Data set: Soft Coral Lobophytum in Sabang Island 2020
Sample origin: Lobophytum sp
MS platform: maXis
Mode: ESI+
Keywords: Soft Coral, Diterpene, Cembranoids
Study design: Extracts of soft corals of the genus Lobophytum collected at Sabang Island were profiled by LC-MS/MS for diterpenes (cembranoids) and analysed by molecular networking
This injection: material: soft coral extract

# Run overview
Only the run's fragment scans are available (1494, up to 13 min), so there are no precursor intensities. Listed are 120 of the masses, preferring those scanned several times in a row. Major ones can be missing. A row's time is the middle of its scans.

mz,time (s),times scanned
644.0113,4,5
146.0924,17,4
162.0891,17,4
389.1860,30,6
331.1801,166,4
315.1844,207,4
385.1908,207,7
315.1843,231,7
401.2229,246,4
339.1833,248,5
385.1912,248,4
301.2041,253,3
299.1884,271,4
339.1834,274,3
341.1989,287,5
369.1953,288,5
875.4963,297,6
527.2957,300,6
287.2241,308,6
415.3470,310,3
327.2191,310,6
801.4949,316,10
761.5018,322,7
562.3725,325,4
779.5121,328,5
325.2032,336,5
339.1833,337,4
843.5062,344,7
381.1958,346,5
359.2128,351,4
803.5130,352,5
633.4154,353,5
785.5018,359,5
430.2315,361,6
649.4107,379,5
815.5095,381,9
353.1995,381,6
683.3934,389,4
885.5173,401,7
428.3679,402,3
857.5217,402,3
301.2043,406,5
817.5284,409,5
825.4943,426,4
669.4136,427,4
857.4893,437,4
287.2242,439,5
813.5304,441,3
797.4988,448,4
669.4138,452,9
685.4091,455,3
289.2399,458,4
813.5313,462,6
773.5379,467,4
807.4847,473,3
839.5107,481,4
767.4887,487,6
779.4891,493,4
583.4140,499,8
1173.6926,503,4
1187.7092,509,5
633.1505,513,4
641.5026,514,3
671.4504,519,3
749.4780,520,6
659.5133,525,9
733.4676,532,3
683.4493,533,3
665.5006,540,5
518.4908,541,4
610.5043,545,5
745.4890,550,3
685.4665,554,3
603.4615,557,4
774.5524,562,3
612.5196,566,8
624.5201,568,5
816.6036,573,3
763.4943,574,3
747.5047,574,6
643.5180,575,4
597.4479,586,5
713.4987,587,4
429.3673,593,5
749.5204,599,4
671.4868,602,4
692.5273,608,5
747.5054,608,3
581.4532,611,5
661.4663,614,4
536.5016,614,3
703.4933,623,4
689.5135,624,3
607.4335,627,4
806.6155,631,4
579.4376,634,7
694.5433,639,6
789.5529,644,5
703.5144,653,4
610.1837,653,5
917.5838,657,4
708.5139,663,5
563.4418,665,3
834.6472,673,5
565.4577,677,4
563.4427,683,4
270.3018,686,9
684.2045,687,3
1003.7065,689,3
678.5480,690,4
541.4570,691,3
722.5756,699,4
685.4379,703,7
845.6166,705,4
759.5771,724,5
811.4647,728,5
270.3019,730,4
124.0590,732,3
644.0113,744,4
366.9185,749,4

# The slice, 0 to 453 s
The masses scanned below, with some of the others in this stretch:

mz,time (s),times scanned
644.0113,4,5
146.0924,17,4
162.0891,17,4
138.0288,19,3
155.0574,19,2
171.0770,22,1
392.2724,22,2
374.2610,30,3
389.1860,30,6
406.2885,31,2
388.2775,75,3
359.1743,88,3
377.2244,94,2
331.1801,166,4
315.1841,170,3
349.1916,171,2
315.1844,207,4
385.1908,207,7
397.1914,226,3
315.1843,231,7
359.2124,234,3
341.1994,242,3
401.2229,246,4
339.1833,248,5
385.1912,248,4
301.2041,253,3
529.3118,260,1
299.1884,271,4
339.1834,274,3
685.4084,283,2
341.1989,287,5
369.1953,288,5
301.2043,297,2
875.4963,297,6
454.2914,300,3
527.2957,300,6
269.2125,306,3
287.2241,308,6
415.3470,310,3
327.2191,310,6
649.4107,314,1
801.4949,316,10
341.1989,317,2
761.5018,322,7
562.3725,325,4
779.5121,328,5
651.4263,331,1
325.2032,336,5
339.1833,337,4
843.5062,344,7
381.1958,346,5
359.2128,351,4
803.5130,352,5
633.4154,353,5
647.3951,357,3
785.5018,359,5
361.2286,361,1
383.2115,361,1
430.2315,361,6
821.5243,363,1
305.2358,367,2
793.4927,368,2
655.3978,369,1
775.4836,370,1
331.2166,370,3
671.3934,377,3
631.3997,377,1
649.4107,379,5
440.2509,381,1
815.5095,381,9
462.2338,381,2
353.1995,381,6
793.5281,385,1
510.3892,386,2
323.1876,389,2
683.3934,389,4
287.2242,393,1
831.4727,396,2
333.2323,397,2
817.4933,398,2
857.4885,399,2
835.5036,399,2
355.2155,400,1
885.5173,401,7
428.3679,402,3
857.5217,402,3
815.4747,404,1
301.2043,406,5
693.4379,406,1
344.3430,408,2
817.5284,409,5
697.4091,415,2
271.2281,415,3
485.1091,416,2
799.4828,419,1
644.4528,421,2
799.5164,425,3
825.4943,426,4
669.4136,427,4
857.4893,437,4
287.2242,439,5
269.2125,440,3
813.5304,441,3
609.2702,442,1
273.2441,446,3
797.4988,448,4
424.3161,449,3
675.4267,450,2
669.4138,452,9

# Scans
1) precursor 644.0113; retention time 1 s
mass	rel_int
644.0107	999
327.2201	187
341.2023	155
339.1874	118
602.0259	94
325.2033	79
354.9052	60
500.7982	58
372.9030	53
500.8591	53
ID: Reads as inorganic or metal-containing ion. A better scan would help confirm this.

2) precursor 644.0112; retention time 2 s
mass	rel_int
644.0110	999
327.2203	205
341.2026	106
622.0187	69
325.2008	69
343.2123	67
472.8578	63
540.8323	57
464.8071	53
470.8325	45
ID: Reads as inorganic or metal-containing ion. A better scan would help confirm this.

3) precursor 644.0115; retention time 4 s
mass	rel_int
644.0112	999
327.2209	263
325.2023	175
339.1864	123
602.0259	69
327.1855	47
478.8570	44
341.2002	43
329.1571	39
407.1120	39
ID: Reads as inorganic or metal-containing ion. A better scan would help confirm this.

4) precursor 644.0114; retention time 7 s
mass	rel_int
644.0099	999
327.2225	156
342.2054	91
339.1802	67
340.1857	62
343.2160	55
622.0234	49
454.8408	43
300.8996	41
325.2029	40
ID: Reads as inorganic or metal-containing ion. A better scan would help confirm this.

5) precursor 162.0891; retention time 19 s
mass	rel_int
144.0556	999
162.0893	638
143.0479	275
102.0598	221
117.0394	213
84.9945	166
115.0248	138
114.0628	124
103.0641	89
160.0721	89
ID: No confident formula. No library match.

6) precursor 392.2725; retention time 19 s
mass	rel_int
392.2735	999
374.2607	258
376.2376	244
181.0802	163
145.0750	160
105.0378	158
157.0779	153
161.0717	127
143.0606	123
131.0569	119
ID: Neutral losses: H2O to 374.2607. By mass alone: 143.0606 C9H7N2+. No confident formula. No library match.

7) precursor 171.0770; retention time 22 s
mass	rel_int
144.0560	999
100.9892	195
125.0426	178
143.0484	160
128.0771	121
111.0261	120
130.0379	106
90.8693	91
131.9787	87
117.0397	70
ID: No confident formula. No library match.

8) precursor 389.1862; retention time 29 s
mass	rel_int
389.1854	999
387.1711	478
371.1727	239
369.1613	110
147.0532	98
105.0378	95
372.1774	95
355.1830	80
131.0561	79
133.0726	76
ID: Tentative composition C24H25N2O3+. Possibly formed in the source.

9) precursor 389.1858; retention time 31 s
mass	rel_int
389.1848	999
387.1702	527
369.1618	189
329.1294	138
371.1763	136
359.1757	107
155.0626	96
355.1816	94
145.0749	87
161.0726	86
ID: Neutral losses: CH2O to 359.1757. No confident formula. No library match.

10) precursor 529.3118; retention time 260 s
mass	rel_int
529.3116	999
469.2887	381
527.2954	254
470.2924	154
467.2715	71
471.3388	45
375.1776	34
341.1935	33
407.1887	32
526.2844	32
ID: Neutral losses: C2H4O2 to 469.2887. No confident formula. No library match.

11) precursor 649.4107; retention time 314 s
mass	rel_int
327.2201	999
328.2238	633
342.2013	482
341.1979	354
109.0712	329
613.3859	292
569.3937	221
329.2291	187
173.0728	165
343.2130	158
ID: No confident formula. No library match.

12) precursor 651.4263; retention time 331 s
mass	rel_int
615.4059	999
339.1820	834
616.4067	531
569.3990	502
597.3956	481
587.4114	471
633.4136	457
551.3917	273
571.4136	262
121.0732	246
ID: Neutral losses: H2O to 633.4136. No confident formula. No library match.

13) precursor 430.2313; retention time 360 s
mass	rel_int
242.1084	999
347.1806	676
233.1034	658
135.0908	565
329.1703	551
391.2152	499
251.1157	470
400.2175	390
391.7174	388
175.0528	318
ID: No confident formula. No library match.

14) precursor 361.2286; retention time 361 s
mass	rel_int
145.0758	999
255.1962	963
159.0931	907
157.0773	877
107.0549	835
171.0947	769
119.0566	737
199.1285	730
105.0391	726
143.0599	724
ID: By mass alone: 145.0758 C9H9N2+, 143.0599 C9H7N2+. No confident formula. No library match.

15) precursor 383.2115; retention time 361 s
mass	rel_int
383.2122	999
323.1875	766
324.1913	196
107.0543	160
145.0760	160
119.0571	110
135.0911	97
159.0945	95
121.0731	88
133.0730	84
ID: By mass alone: 145.0760 C9H9N2+. No confident formula. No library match.

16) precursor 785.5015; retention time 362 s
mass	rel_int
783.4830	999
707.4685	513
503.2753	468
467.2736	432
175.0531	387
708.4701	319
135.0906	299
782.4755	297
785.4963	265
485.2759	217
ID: No confident formula. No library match.

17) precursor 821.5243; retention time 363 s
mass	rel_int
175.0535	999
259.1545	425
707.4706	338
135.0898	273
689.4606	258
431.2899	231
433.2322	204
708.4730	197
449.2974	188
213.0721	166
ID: No confident formula. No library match.

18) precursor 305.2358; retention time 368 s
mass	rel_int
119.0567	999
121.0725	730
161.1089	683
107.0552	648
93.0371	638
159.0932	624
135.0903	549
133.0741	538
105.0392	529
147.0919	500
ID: By mass alone: 147.0919 C9H11N2+. No confident formula. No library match.

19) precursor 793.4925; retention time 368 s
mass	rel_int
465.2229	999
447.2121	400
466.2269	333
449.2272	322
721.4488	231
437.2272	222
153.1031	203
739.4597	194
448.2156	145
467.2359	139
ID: Neutral losses: 3 H2O to 739.4597. No confident formula. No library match.

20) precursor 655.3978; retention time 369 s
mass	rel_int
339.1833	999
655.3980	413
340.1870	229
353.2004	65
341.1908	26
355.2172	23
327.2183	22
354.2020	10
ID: The ion is C40H56NaO6+.

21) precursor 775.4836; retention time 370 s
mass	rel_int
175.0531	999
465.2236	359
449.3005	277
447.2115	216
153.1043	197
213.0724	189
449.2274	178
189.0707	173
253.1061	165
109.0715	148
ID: No confident formula. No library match.

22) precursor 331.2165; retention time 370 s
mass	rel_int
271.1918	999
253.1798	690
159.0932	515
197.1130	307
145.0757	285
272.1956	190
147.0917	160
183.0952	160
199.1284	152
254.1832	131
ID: By mass alone: 147.0917 C9H11N2+, 145.0757 C9H9N2+. No confident formula. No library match.

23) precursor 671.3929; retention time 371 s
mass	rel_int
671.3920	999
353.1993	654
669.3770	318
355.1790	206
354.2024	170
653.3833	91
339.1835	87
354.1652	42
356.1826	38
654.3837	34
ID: Tentative composition C40H56NaO7+. Another ion of the same compound would help confirm this.

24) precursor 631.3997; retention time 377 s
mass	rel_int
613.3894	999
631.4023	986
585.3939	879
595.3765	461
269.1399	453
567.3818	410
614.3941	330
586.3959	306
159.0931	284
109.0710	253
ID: Tentative composition C40H55O6+. Another ion of the same compound would help confirm this.

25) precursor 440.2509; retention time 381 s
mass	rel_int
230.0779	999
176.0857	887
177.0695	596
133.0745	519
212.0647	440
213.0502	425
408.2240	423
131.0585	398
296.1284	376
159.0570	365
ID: Neutral losses: CH4O to 408.2240. No confident formula. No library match.

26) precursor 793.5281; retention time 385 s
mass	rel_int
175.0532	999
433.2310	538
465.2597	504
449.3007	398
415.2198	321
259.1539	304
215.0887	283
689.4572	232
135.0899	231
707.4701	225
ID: No confident formula. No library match.

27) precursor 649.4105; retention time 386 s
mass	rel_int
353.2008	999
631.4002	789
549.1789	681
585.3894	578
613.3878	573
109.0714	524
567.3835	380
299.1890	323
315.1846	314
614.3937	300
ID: Tentative composition C40H57O7+. A better scan would help confirm this. Some main peaks are unassigned, so the spectrum may be mixed.

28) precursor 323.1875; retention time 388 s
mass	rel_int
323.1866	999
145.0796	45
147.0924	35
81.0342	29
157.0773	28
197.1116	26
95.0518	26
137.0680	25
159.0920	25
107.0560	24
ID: Tentative composition C19H23N4O+.

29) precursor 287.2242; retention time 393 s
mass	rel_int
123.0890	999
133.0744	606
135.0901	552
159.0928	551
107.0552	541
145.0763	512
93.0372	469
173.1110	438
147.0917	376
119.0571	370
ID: By mass alone: 147.0917 C9H11N2+, 145.0763 C9H9N2+. No confident formula. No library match.

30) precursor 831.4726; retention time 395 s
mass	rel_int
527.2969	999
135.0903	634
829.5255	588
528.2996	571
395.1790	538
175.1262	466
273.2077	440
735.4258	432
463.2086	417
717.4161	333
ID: No confident formula. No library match.

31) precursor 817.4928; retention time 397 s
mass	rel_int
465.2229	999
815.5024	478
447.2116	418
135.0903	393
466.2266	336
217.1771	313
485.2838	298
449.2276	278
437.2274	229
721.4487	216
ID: No confident formula. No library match.

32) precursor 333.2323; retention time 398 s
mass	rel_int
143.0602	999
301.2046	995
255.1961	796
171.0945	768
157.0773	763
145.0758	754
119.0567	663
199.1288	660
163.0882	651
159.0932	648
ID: Neutral losses: CH4O to 301.2046. By mass alone: 145.0758 C9H9N2+, 143.0602 C9H7N2+. No confident formula. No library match.

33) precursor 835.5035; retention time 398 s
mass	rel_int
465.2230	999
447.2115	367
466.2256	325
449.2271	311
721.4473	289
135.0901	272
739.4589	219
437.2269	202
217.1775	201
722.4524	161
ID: No confident formula. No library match.

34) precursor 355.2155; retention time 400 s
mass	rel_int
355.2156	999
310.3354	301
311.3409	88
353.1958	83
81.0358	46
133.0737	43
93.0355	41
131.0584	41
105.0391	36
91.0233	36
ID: No confident formula. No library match.

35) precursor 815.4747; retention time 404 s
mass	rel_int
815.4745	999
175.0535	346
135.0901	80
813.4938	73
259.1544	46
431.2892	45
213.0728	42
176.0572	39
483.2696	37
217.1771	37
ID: No confident formula. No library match.

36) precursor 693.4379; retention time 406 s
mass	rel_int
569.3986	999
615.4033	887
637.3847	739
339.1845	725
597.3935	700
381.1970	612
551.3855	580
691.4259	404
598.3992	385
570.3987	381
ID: Likely formula C42H60O8 ([M+H]+, ion C42H61O8+).

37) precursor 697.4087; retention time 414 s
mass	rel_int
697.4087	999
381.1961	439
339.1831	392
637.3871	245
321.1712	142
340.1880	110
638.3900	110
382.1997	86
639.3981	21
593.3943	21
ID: Tentative composition C42H58NaO7+. Another ion of the same compound would help confirm this.

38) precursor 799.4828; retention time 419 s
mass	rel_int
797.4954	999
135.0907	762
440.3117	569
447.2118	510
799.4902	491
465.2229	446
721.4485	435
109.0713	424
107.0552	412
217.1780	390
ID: No confident formula. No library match.

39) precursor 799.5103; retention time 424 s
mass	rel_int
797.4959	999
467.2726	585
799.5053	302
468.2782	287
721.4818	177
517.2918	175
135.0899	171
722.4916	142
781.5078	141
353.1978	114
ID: No confident formula. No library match.

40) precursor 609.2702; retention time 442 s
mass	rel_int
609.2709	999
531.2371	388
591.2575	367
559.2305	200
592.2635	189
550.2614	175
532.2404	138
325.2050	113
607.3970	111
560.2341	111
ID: Tentative composition C34H41O10+.

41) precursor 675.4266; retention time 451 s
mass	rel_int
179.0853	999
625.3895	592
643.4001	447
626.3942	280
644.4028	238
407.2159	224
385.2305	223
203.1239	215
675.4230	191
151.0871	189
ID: Neutral losses: CH4O to 643.4001. By mass alone: 151.0871 C8H11N2O+. No confident formula. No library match.

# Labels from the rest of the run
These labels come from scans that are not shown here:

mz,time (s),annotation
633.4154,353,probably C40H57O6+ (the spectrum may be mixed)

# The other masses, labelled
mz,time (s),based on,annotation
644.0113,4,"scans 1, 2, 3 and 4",probably an inorganic or metal-containing ion
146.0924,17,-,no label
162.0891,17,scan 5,no label
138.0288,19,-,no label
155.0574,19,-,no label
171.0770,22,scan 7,no label
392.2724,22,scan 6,no label
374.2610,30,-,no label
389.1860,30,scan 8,tentatively C24H25N2O3+
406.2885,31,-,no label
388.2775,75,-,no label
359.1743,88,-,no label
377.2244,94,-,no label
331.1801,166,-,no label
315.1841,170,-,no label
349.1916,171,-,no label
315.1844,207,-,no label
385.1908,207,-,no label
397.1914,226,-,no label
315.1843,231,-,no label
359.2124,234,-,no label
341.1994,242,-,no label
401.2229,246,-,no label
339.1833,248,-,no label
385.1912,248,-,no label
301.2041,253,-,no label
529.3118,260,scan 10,no label
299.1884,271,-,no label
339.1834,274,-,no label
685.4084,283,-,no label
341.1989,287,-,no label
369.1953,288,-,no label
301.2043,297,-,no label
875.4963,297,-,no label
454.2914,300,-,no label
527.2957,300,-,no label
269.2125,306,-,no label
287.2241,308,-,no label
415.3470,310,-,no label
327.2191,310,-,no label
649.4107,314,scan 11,no label
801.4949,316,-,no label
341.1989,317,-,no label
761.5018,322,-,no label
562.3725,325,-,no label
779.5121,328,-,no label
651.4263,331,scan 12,no label
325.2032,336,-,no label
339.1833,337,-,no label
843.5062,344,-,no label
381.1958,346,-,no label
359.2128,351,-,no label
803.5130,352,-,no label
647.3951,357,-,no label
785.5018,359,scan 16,no label
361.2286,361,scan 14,no label
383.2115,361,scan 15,no label
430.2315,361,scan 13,no label
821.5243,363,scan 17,no label
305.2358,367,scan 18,no label
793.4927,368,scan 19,no label
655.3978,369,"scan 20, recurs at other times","probably C40H56NaO6+ (perhaps background, or a peak's tail)"
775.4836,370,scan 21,no label
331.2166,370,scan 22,no label
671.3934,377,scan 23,tentatively C40H56NaO7+
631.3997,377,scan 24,tentatively C40H55O6+
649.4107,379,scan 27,tentatively C40H57O7+ (the spectrum may be mixed)
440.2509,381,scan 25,no label
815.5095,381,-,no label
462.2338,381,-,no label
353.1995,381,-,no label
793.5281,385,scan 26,no label
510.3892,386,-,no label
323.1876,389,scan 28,tentatively C19H23N4O+
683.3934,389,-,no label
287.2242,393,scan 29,no label
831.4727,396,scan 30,no label
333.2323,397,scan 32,no label
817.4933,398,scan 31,no label
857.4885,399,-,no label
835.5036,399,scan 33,no label
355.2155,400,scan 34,no label
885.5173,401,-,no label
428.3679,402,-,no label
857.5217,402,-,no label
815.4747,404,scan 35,no label
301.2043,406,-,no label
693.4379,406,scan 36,probably C42H60O8 [M+H]+
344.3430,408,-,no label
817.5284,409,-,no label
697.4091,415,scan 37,tentatively C42H58NaO7+
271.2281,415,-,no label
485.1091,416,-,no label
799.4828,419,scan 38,no label
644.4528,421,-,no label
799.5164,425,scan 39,no label
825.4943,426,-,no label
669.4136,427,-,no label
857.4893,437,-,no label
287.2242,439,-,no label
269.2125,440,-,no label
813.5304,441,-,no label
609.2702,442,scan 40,tentatively C34H41O10+
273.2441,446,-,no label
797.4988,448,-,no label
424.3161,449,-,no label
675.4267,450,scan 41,no label
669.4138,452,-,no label